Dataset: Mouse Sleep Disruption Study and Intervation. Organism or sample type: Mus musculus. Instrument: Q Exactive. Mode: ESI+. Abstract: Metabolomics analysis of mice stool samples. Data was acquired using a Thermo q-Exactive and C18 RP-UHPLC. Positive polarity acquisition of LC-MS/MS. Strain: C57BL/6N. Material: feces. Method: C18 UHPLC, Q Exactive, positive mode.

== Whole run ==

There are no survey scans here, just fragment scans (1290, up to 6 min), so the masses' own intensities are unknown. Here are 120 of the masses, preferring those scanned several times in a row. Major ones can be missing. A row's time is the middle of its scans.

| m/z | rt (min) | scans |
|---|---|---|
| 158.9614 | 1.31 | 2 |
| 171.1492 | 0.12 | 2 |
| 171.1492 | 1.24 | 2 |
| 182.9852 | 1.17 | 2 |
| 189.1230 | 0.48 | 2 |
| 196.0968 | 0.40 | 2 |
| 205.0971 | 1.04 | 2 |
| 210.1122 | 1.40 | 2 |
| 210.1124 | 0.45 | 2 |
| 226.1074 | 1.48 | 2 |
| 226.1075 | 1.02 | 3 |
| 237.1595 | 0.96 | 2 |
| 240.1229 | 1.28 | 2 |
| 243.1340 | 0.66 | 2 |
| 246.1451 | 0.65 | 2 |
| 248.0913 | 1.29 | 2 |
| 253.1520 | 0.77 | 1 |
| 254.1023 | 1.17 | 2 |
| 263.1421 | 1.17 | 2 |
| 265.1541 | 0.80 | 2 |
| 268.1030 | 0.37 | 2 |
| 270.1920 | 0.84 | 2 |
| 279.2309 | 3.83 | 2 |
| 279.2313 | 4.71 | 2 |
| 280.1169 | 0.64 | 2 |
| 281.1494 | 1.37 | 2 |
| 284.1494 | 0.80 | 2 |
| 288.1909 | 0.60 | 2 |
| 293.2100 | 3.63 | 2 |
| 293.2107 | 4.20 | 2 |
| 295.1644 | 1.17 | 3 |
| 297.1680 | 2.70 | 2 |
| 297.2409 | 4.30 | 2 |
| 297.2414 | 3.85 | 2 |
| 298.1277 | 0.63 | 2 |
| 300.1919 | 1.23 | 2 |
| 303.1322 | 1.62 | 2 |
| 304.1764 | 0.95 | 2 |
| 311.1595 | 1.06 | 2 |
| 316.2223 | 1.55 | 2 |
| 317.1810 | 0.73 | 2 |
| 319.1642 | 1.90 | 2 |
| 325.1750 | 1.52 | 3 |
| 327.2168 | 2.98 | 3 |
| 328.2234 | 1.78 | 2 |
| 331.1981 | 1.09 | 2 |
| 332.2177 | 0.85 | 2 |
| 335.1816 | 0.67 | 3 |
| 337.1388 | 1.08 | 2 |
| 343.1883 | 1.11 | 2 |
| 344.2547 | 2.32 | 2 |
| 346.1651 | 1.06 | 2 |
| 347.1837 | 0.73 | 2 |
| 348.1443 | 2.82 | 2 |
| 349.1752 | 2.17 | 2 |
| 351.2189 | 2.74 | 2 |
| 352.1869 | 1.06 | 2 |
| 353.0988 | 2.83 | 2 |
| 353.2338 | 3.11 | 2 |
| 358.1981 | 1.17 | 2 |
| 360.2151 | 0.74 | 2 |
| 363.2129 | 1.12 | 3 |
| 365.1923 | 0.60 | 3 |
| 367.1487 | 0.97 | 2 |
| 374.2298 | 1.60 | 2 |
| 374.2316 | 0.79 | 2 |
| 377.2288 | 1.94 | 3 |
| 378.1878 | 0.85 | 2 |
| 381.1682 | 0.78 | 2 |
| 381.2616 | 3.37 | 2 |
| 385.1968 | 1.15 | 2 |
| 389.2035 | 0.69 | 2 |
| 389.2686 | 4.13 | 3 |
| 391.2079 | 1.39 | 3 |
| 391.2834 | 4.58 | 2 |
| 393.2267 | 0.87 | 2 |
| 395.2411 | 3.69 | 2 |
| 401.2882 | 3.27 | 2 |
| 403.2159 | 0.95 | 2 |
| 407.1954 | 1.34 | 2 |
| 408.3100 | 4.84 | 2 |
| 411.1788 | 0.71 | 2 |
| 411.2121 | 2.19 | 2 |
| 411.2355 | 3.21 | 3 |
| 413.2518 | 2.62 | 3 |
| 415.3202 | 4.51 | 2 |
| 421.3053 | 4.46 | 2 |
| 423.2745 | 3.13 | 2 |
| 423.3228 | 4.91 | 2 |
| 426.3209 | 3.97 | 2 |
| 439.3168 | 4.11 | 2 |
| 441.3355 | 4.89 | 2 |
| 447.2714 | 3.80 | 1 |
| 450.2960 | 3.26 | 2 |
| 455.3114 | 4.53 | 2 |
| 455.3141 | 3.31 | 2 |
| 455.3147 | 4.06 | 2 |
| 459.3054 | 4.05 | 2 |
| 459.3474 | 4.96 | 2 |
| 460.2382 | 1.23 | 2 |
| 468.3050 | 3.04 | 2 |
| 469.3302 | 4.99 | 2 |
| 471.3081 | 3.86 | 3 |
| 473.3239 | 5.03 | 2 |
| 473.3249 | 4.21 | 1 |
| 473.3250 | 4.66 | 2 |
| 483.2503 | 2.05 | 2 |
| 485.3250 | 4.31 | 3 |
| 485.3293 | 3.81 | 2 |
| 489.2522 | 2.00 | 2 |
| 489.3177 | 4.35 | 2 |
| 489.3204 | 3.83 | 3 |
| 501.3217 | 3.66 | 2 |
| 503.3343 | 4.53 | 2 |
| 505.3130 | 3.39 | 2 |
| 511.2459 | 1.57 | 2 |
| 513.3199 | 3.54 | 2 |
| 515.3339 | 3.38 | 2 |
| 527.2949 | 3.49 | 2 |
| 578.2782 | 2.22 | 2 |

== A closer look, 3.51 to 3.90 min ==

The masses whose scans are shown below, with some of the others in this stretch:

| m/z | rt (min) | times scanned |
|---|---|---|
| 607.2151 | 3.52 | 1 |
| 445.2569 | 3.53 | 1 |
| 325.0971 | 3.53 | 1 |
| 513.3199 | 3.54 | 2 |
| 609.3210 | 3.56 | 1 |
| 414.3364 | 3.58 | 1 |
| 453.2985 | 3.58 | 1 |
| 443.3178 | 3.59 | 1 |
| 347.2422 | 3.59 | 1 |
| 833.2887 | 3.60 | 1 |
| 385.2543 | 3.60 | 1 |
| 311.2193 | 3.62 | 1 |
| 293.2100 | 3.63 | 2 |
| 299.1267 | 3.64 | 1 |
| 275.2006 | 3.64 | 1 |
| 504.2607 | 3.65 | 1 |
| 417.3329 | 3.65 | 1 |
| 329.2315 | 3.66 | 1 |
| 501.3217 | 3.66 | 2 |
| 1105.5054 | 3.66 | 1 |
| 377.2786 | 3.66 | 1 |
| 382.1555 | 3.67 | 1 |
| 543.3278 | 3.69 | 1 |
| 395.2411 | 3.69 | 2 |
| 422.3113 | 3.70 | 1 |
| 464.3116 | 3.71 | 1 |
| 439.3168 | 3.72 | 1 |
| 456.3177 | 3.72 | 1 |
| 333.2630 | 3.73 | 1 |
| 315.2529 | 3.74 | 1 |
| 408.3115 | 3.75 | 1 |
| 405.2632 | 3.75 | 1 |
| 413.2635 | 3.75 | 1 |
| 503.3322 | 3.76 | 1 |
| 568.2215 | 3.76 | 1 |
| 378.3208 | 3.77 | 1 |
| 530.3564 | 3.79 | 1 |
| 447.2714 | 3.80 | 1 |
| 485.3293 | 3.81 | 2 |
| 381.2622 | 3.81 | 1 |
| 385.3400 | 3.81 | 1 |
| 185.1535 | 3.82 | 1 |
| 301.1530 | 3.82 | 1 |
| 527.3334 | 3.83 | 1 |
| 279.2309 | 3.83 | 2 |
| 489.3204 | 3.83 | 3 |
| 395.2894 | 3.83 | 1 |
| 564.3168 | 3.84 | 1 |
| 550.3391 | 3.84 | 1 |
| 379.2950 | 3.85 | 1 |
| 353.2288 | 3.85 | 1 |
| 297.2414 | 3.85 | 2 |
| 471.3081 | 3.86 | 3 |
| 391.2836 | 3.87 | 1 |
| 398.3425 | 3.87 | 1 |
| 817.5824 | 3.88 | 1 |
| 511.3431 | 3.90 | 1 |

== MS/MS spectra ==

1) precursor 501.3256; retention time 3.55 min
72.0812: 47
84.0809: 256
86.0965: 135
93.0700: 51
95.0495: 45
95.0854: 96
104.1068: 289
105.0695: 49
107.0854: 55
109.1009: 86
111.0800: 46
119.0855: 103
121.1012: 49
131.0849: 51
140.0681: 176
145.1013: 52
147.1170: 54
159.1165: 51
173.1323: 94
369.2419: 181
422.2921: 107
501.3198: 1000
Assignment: Small ions: 173.1323 C13H17+, 159.1165 C12H15+, 147.1170 C11H15+, 145.1013 C11H13+, 121.1012 C9H13+, 119.0855 C9H11+, 109.1009 C8H13+, 107.0854 C8H11+, 105.0695 C8H9+, 104.1068 C5H14NO+, 95.0854 C7H11+, 93.0700 C7H9+, 86.0965 C5H12N+, 84.0809 C5H10N+, 72.0812 C4H10N+. Possible markers: 104.1068 (choline), 86.0965 (leucine or isoleucine immonium), 84.0809 (lysine or pipecolate immonium).

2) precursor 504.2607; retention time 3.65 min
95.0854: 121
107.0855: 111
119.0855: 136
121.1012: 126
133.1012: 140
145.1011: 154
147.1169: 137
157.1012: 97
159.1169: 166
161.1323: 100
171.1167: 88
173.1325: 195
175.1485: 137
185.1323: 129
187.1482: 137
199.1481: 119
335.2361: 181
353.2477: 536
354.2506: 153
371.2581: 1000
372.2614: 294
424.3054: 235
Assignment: Composition C24H42NO8S+; not identified further.

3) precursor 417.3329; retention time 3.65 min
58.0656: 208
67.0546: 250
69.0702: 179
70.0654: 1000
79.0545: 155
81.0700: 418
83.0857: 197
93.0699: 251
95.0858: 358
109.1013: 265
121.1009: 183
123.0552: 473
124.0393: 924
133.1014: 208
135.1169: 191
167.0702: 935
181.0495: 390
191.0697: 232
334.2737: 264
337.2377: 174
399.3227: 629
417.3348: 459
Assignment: Neutral losses: H2O to 399.3227. Small ions: 135.1169 C10H15+, 133.1014 C10H13+, 121.1009 C9H13+, 109.1013 C8H13+, 95.0858 C7H11+, 93.0699 C7H9+, 83.0857 C6H11+, 81.0700 C6H9+, 79.0545 C6H7+, 70.0654 C4H8N+, 69.0702 C5H9+, 67.0546 C5H7+, 58.0656 C3H8N+. Possible markers: 70.0654 (proline immonium).

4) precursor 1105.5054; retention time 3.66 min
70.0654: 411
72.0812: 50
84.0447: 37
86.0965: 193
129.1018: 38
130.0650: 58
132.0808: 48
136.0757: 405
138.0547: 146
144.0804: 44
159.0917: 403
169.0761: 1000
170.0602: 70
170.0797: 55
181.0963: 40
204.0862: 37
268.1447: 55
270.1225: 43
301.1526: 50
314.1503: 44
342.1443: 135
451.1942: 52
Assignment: Ion C55H69N12O13+, likely [M+H]+ of C55H68N12O13; structure open.
Assigned peaks: 70.0654 = C4H8N+; 72.0812 = C4H10N+; 86.0965 = C5H12N+; 130.0650 = C9H8N+; 132.0808 = C9H10N+; 136.0757 = C8H10NO+; 138.0547 = C7H8NO2+; 144.0804 = C10H10N+; 159.0917 = C10H11N2+; 169.0761 = C11H9N2+; 170.0602 = C11H8NO+; 181.0963 = C9H13N2O2+; 268.1447 = C16H18N3O+; 314.1503 = C17H20N3O3+

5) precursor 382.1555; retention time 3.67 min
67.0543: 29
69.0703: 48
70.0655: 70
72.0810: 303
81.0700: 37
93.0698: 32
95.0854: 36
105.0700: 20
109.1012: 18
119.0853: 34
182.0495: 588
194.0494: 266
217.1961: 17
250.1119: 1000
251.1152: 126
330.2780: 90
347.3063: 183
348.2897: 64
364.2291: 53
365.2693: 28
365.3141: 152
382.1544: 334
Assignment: [M+H]+ of C16H23N5O4S, probably CSc1nc(NCC=C(C)C)c2ncn(C3OC(CO)C(O)C3O)c2n1. Likely class: Purine nucleosides.
Structure candidates for C16H23N5O4S [M+H]+, most likely first: CSc1nc(NCC=C(C)C)c2ncn(C3OC(CO)C(O)C3O)c2n1 (0.71); something else (0.29)
Assigned peaks: 69.0703 = C5H9+ from *CC=C(C)C; 70.0655 = C4H8N+; 72.0810 = C4H10N+; 250.1119 = C11H16N5S+ from *n1cnc2c(NCC=C(C)C)nc(SC)nc21; 382.1544 = C16H24N5O4S+ (precursor)

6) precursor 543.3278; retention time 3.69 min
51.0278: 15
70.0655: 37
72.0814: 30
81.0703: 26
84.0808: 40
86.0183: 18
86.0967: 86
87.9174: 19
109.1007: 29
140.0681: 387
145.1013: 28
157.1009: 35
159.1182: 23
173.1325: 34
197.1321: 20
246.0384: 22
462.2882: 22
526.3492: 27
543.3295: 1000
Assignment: Small ions: 173.1325 C13H17+, 157.1009 C12H13+, 145.1013 C11H13+, 109.1007 C8H13+, 86.0967 C5H12N+, 84.0808 C5H10N+, 81.0703 C6H9+, 72.0814 C4H10N+, 70.0655 C4H8N+. Possible markers: 86.0967 (leucine or isoleucine immonium).

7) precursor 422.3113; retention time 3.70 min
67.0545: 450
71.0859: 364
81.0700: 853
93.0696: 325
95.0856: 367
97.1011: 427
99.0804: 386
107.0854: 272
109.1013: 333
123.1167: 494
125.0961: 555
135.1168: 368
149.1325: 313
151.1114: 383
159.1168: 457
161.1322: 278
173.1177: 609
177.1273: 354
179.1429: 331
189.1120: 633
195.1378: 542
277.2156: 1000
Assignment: Likely the lipid MG 18:1;O3 (C21H40O7, [M+NH4]+).
Assigned peaks: 67.0545 = C5H7+; 71.0859 = C5H11+; 81.0700 = C6H9+; 93.0696 = C7H9+; 95.0856 = C7H11+; 97.1011 = C7H13+; 99.0804 = C6H11O+; 107.0854 = C8H11+; 109.1013 = C8H13+; 123.1167 = C9H15+; 125.0961 = C8H13O+; 135.1168 = C10H15+; 149.1325 = C11H17+; 151.1114 = C10H15O+; 159.1168 = C12H15+; 161.1322 = C12H17+; 173.1177 = C9H17O3+; 177.1273 = C12H17O+; 179.1429 = C12H19O+; 189.1120 = C9H17O4+; 195.1378 = C12H19O2+; 277.2156 = C18H29O2+

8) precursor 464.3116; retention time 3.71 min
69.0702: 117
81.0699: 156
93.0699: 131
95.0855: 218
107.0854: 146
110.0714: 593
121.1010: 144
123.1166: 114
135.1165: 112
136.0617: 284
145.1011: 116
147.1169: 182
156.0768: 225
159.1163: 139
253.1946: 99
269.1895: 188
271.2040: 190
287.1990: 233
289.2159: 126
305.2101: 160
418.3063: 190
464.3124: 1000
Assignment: Composition C25H42N3O5+; not identified further. Likely class: Carboxylic acids and derivatives. This scan alone may not settle the call.
Assigned peaks: 69.0702 = C5H9+; 81.0699 = C6H9+; 93.0699 = C7H9+; 95.0855 = C7H11+; 107.0854 = C8H11+; 110.0714 = C5H8N3+; 121.1010 = C9H13+; 123.1166 = C9H15+; 135.1165 = C10H15+; 145.1011 = C11H13+; 147.1169 = C11H15+; 156.0768 = C6H10N3O2+; 159.1163 = C12H15+; 253.1946 = C19H25+; 269.1895 = C19H25O+; 289.2159 = C19H29O2+; 305.2101 = C19H29O3+; 418.3063 = C24H40N3O3+ (loss of CH2O2); 464.3124 = C25H42N3O5+ (precursor)

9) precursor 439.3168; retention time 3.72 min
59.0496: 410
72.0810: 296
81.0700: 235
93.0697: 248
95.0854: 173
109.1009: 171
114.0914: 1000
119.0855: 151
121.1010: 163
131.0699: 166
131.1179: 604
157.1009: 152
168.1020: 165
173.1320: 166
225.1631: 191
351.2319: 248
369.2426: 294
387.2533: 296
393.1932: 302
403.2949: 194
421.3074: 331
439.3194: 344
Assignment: Ranked ion formulas (unconfirmed): C24H43N2O5+ 0.78. Top candidate: [M+H]+ of C24H42N2O5. Assuming C24H43N2O5+: fragments: 421.3074 C24H41N2O4+, 403.2949 C24H39N2O3+, 225.1631 C17H21+, 173.1320 C13H17+, 168.1020 C9H14NO2+, 157.1009 C12H13+, 131.1179 C6H15N2O+, 131.0699 C6H11O3+, 121.1010 C9H13+, 119.0855 C9H11+, 114.0914 C6H12NO+, 109.1009 C8H13+, 95.0854 C7H11+, 93.0697 C7H9+, 81.0700 C6H9+, 72.0810 C4H10N+, 59.0496 C3H7O+. Neutral losses: H2O to 421.3074, 2 H2O to 403.2949.

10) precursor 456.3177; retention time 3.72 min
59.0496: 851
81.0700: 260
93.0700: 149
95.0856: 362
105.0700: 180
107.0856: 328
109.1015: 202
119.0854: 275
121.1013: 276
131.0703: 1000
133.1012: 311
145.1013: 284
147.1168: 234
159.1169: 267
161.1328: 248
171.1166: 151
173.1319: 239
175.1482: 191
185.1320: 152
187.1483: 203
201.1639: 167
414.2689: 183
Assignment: Ion C21H46NO9+, likely [M+NH4]+ of C21H42O9; structure open. This scan alone may not settle the call.
Structure candidates for C21H42O9 [M+NH4]+, most likely first: CC(O)COC(C)COC(C)COC(C)COC(C)COC(C)COC(C)C(=O)O (in silico) (0.10); something else (0.90)
Assigned peaks: 59.0496 = C3H7O+; 81.0700 = C6H9+; 93.0700 = C7H9+; 95.0856 = C7H11+; 105.0700 = C8H9+; 107.0856 = C8H11+; 109.1015 = C8H13+; 119.0854 = C9H11+; 121.1013 = C9H13+; 131.0703 = C6H11O3+; 133.1012 = C10H13+; 145.1013 = C11H13+; 147.1168 = C11H15+; 159.1169 = C12H15+; 161.1328 = C12H17+; 171.1166 = C13H15+; 173.1319 = C13H17+; 175.1482 = C13H19+; 185.1320 = C14H17+; 187.1483 = C14H19+; 201.1639 = C15H21+; 414.2689 = C18H40NO9+ (loss of C3H6)

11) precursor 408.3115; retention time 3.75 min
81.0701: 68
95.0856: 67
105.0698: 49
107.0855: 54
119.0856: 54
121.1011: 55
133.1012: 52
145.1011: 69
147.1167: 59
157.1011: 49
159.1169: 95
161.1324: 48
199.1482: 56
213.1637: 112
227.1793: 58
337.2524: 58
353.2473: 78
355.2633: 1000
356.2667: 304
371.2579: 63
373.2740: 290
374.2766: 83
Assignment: [M+NH4]+ of C24H38O4; a weak lead is 7alpha-hydroxy-3-oxo-5beta-cholan-24-oate, CC(CCC(=O)O)C1CCC2C3C(O)CC4CC(=O)CCC4(C)C3CCC12C or something close to it.
Assigned peaks: 81.0701 = C6H9+; 95.0856 = C7H11+; 105.0698 = C8H9+; 107.0855 = C8H11+; 119.0856 = C9H11+; 121.1011 = C9H13+; 133.1012 = C10H13+; 145.1011 = C11H13+; 147.1167 = C11H15+; 157.1011 = C12H13+; 159.1169 = C12H15+; 161.1324 = C12H17+; 199.1482 = C15H19+; 213.1637 = C16H21+; 337.2524 = C24H33O+; 355.2633 = C24H35O2+ (loss of 2 H2O + NH3); 373.2740 = C24H37O3+ (loss of H2O + NH3)

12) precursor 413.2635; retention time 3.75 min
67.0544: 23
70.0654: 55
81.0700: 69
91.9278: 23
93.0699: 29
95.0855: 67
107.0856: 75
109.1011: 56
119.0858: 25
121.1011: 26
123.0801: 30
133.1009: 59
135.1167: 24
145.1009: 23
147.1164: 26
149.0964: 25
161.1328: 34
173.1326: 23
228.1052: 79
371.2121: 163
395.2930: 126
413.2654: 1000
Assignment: Small ions: 173.1326 C13H17+, 161.1328 C12H17+, 147.1164 C11H15+, 145.1009 C11H13+, 135.1167 C10H15+, 133.1009 C10H13+, 121.1011 C9H13+, 119.0858 C9H11+, 109.1011 C8H13+, 107.0856 C8H11+, 95.0855 C7H11+, 93.0699 C7H9+, 81.0700 C6H9+, 70.0654 C4H8N+, 67.0544 C5H7+. Possible markers: 70.0654 (proline immonium).

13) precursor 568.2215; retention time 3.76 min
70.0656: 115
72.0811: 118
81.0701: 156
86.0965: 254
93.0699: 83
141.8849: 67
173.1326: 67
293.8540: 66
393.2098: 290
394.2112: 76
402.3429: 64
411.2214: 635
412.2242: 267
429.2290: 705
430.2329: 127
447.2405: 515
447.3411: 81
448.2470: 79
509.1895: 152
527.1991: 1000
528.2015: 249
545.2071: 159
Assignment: Small ions: 173.1326 C13H17+, 93.0699 C7H9+, 86.0965 C5H12N+, 81.0701 C6H9+, 72.0811 C4H10N+, 70.0656 C4H8N+. Possible markers: 86.0965 (leucine or isoleucine immonium).

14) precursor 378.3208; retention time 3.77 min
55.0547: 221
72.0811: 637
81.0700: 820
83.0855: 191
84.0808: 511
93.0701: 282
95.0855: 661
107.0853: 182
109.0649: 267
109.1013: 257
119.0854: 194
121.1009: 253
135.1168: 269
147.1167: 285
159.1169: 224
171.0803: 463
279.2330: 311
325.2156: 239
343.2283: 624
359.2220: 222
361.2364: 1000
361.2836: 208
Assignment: Tentative composition C20H44NO5+. This scan alone may not settle the call.
Assigned peaks: 55.0547 = C4H7+; 81.0700 = C6H9+; 83.0855 = C6H11+; 93.0701 = C7H9+; 95.0855 = C7H11+; 107.0853 = C8H11+; 109.0649 = C7H9O+; 109.1013 = C8H13+; 119.0854 = C9H11+; 121.1009 = C9H13+; 135.1168 = C10H15+; 147.1167 = C11H15+; 159.1169 = C12H15+; 279.2330 = C18H31O2+

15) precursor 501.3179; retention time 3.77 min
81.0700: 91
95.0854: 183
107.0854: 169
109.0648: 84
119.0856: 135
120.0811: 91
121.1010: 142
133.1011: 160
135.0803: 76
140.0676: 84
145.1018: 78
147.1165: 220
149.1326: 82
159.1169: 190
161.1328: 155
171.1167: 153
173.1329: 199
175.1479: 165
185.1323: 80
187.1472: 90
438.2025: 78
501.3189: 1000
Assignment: Small ions: 173.1329 C13H17+, 171.1167 C13H15+, 161.1328 C12H17+, 159.1169 C12H15+, 149.1326 C11H17+, 147.1165 C11H15+, 145.1018 C11H13+, 133.1011 C10H13+, 121.1010 C9H13+, 119.0856 C9H11+, 107.0854 C8H11+, 95.0854 C7H11+, 81.0700 C6H9+.

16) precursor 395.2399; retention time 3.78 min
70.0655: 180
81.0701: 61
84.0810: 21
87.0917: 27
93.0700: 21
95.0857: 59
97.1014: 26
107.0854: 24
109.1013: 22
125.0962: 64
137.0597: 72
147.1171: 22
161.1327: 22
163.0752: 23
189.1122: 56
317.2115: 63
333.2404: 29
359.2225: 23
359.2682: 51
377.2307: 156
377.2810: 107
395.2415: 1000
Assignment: Neutral losses: H2O to 377.2307. Small ions: 161.1327 C12H17+, 147.1171 C11H15+, 109.1013 C8H13+, 107.0854 C8H11+, 97.1014 C7H13+, 95.0857 C7H11+, 93.0700 C7H9+, 87.0917 C4H11N2+, 84.0810 C5H10N+, 81.0701 C6H9+, 70.0655 C4H8N+. Possible markers: 70.0655 (proline immonium).

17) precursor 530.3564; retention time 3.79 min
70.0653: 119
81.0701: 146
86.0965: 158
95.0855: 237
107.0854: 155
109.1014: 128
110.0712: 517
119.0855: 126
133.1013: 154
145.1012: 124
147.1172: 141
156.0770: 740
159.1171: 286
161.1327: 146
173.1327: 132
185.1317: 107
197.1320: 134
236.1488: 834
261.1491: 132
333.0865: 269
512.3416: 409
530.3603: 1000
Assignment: [M+H]+ of C30H47N3O5; a weak lead is His-CDCA, CC(CCC(=O)NC(Cc1cnc[nH]1)C(=O)O)C1CCC2C3C(O)CC4CC(O)CCC4(C)C3CCC12C or something close to it. Likely class: Steroids and steroid derivatives.
Assigned peaks: 70.0653 = C4H8N+; 81.0701 = C6H9+; 86.0965 = C5H12N+; 95.0855 = C7H11+; 107.0854 = C8H11+; 109.1014 = C8H13+; 110.0712 = C5H8N3+; 119.0855 = C9H11+; 133.1013 = C10H13+; 145.1012 = C11H13+; 147.1172 = C11H15+; 156.0770 = C6H10N3O2+; 159.1171 = C12H15+; 161.1327 = C12H17+; 173.1327 = C13H17+; 185.1317 = C14H17+; 197.1320 = C15H17+; 236.1488 = C10H22NO5+; 261.1491 = C16H21O3+; 530.3603 = C30H48N3O5+ (precursor)

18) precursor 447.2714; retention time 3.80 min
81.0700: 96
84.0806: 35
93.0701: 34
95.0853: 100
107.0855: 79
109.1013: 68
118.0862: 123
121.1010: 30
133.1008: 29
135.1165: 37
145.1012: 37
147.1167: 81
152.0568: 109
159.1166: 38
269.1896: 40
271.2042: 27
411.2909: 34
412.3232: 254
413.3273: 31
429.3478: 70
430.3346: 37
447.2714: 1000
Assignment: Small ions: 159.1166 C12H15+, 147.1167 C11H15+, 145.1012 C11H13+, 135.1165 C10H15+, 133.1008 C10H13+, 121.1010 C9H13+, 118.0862 C5H12NO2+, 109.1013 C8H13+, 107.0855 C8H11+, 95.0853 C7H11+, 93.0701 C7H9+, 84.0806 C5H10N+, 81.0700 C6H9+.

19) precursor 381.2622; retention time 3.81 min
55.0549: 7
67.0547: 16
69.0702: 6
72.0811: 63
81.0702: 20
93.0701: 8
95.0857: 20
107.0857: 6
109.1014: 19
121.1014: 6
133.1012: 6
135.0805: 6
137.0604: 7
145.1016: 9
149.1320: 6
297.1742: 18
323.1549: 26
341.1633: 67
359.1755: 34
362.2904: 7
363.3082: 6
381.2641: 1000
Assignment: Tentative composition C22H37O5+. This scan alone may not settle the call.

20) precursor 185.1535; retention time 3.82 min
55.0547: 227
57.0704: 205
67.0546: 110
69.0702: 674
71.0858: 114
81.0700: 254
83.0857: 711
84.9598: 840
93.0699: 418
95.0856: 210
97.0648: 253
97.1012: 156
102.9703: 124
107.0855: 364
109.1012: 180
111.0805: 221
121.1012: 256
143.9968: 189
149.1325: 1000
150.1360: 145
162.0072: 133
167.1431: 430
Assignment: [M+H]+ of C11H20O2; probably delta-Undecalactone, CCCCCCC1CCCC(=O)O1 or a near isomer.
Structure candidates, most likely first: delta-Undecalactone, CCCCCCC1CCCC(=O)O1 as [M+H]+ (0.31); 11-hydroxyundecanoic acid, O=C(O)CCCCCCCCCCO as [M+H-H2O]+ (0.06); CCCCCCC1(C)CCC(=O)O1 as [M+H]+ (0.04); something else (0.59)
Assigned peaks: 55.0547 = C4H7+; 57.0704 = C4H9+; 67.0546 = C5H7+; 69.0702 = C5H9+; 71.0858 = C5H11+; 81.0700 = C6H9+; 83.0857 = C6H11+; 93.0699 = C7H9+; 95.0856 = C7H11+ (loss of C4H10O2); 97.0648 = C6H9O+ (loss of C5H12O); 97.1012 = C7H13+ (loss of C4H8O2); 107.0855 = C8H11+; 109.1012 = C8H13+ (loss of C3H8O2); 111.0805 = C7H11O+ (loss of C4H10O); 121.1012 = C9H13+; 149.1325 = C11H17+ (loss of 2 H2O); 167.1431 = C11H19O+ (loss of H2O)

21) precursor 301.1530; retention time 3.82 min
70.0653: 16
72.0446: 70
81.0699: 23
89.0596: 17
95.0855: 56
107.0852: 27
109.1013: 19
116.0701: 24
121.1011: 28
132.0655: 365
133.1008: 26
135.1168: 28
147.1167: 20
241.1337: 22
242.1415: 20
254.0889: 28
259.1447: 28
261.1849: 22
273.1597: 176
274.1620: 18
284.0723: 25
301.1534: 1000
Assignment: Tentative composition C17H21N2O3+. Possibly formed in the source.
Assigned peaks: 70.0653 = C4H8N+; 72.0446 = C3H6NO+; 81.0699 = C6H9+; 95.0855 = C7H11+; 107.0852 = C8H11+; 109.1013 = C8H13+; 116.0701 = C5H10NO2+; 121.1011 = C9H13+; 132.0655 = C5H10NO3+; 133.1008 = C10H13+; 135.1168 = C10H15+; 147.1167 = C11H15+; 241.1337 = C15H17N2O+ (loss of C2H4O2); 259.1447 = C15H19N2O2+ (loss of C2H2O); 273.1597 = C16H21N2O2+ (loss of CO); 301.1534 = C17H21N2O3+ (precursor)

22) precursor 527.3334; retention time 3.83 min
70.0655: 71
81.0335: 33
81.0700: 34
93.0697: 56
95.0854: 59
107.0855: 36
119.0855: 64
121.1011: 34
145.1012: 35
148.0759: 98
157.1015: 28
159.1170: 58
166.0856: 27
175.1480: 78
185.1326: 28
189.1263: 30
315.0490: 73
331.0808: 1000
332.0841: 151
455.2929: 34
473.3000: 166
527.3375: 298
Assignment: Tentative composition C27H47N2O8+. This scan alone may not settle the call. Much of the strong signal is not assigned to this ion.

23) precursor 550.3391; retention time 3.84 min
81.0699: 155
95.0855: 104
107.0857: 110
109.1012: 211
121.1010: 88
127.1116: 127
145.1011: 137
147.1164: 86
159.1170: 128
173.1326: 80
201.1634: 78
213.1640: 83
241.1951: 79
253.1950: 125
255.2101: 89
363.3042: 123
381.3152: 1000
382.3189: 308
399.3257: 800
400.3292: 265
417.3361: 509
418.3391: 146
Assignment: Ion C27H52NO8S+, likely [M+NH4]+ of C27H48O8S; structure open.

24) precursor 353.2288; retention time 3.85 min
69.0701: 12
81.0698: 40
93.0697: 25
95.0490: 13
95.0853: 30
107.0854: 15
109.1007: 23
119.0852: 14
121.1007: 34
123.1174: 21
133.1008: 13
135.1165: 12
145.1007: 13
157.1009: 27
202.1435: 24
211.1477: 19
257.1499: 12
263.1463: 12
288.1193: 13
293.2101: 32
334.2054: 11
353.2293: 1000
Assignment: Small ions: 157.1009 C12H13+, 145.1007 C11H13+, 135.1165 C10H15+, 133.1008 C10H13+, 123.1174 C9H15+, 121.1007 C9H13+, 119.0852 C9H11+, 109.1007 C8H13+, 107.0854 C8H11+, 95.0853 C7H11+, 93.0697 C7H9+, 81.0698 C6H9+, 69.0701 C5H9+.

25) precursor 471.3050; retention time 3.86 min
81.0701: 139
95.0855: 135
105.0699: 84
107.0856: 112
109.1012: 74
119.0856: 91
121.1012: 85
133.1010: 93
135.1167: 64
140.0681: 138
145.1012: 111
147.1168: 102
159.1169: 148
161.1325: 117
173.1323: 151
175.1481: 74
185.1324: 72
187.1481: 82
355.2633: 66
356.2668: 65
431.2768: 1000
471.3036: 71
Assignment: Ranked ion formulas (unconfirmed): C24H43N2O7+ 0.58. Top candidate: [M+H]+ of C24H42N2O7. Assuming C24H43N2O7+: assigned ions: 431.2768 C21H39N2O7+, 187.1481 C14H19+, 185.1324 C14H17+, 175.1481 C13H19+, 173.1323 C13H17+, 161.1325 C12H17+, 159.1169 C12H15+, 147.1168 C11H15+, 145.1012 C11H13+, 135.1167 C10H15+, 133.1010 C10H13+, 121.1012 C9H13+, 119.0856 C9H11+, 109.1012 C8H13+, 107.0856 C8H11+, 105.0699 C8H9+, 95.0855 C7H11+, 81.0701 C6H9+.

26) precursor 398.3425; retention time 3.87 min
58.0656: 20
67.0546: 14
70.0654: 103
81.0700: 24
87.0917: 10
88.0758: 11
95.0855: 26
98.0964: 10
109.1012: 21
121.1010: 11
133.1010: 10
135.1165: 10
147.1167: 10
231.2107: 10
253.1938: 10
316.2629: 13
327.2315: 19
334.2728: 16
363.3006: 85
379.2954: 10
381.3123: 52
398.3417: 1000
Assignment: Ion C27H44NO+, likely [M+H]+ of C27H43NO; structure open.
Structure candidates for C27H43NO [M+H]+, most likely first: Solanidine, CC1CCC2C(C)C3C(CC4C5CC=C6CC(O)CCC6(C)C5CCC43C)N2C1 (0.18); something else (0.82)
Assigned peaks: 58.0656 = C3H8N+; 67.0546 = C5H7+; 70.0654 = C4H8N+; 81.0700 = C6H9+; 88.0758 = C4H10NO+; 95.0855 = C7H11+; 98.0964 = C6H12N+; 109.1012 = C8H13+; 121.1010 = C9H13+; 133.1010 = C10H13+; 135.1165 = C10H15+; 147.1167 = C11H15+; 231.2107 = C17H27+; 253.1938 = C19H25+; 316.2629 = C21H34NO+ (loss of C6H10); 381.3123 = C27H41O+ (loss of NH3); 398.3417 = C27H44NO+ (precursor)

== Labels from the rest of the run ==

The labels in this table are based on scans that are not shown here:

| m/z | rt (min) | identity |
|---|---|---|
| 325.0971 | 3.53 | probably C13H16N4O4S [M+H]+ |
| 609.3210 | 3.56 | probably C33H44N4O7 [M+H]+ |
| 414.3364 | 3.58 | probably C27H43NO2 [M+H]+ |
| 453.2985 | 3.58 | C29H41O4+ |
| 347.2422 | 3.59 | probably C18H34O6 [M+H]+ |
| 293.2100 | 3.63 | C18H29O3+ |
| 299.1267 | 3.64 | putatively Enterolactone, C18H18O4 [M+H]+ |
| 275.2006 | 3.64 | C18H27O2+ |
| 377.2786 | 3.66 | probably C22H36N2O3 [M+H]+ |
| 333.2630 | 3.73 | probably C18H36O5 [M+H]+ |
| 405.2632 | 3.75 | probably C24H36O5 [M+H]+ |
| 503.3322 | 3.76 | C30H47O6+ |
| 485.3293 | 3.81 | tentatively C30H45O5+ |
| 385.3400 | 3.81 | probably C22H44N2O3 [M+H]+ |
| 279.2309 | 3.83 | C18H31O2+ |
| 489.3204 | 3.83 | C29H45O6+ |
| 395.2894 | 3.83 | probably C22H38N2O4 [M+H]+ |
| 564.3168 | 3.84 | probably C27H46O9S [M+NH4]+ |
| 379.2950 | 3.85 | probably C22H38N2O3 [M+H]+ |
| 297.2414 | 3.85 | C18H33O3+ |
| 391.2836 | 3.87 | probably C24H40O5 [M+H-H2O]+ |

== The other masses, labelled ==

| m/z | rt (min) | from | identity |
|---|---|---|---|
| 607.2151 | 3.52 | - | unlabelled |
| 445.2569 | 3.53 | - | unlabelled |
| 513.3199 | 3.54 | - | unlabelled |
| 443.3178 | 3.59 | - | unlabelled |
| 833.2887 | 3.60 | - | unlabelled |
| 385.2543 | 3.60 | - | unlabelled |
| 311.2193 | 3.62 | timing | probably [M+H-2H2O]+ of the molecule that gives 347.2422 (C18H34O6) |
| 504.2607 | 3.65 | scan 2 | probably C24H42NO8S+ |
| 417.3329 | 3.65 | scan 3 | unlabelled |
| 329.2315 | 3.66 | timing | probably [M+H-H2O]+ of the molecule that gives 347.2422 (C18H34O6) |
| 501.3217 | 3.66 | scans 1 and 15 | unlabelled |
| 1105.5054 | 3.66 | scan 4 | probably C55H68N12O13 [M+H]+ |
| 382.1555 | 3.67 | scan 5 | likely CSc1nc(NCC=C(C)C)c2ncn(C3OC(CO)C(O)C3O)c2n1, C16H23N5O4S [M+H]+ |
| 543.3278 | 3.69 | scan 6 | unlabelled |
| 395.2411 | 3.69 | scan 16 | unlabelled |
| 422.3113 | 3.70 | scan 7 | likely MG 18:1;O3, C21H40O7 [M+NH4]+ |
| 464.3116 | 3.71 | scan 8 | probably C25H42N3O5+ |
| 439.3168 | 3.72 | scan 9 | unlabelled |
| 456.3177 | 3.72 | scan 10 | probably C21H42O9 [M+NH4]+ |
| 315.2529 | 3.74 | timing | probably [M+H-H2O]+ of the molecule that gives 333.2630 (C18H36O5) |
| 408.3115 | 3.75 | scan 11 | tentatively 7alpha-hydroxy-3-oxo-5beta-cholan-24-oate or an isomer, C24H38O4 [M+NH4]+ |
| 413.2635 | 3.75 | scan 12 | unlabelled |
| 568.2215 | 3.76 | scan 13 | unlabelled |
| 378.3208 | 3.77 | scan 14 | tentatively C20H44NO5+ |
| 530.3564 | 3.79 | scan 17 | tentatively His-CDCA or an isomer, C30H47N3O5 [M+H]+ |
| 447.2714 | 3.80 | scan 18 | unlabelled |
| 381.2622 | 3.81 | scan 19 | tentatively C22H37O5+ |
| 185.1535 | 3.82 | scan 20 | likely delta-Undecalactone or an isomer, C11H20O2 [M+H]+ |
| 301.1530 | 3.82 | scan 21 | tentatively C17H21N2O3+ |
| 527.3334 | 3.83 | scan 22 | tentatively C27H47N2O8+ (the spectrum may be mixed) |
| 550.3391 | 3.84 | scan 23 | probably C27H48O8S [M+NH4]+ |
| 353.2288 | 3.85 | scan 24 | unlabelled |
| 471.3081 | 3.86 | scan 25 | unlabelled |
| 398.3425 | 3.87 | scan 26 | probably C27H43NO [M+H]+ |
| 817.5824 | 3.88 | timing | probably [2M+H]+ of the molecule that gives 391.2836 (C24H40O5) |
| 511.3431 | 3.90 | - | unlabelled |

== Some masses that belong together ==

- At 3.59 min, 3 masses probably come from one molecule, C18H34O6: 347.2422 [M+H]+, 329.2315 [M+H-H2O]+ and 311.2193 [M+H-2H2O]+.
- At 3.73 min, 2 masses probably come from one molecule, C18H36O5: 333.2630 [M+H]+ and 315.2529 [M+H-H2O]+.
- At 3.87 min, 2 masses probably come from one molecule, C24H40O5: 391.2836 [M+H-H2O]+ and 817.5824 [2M+H]+.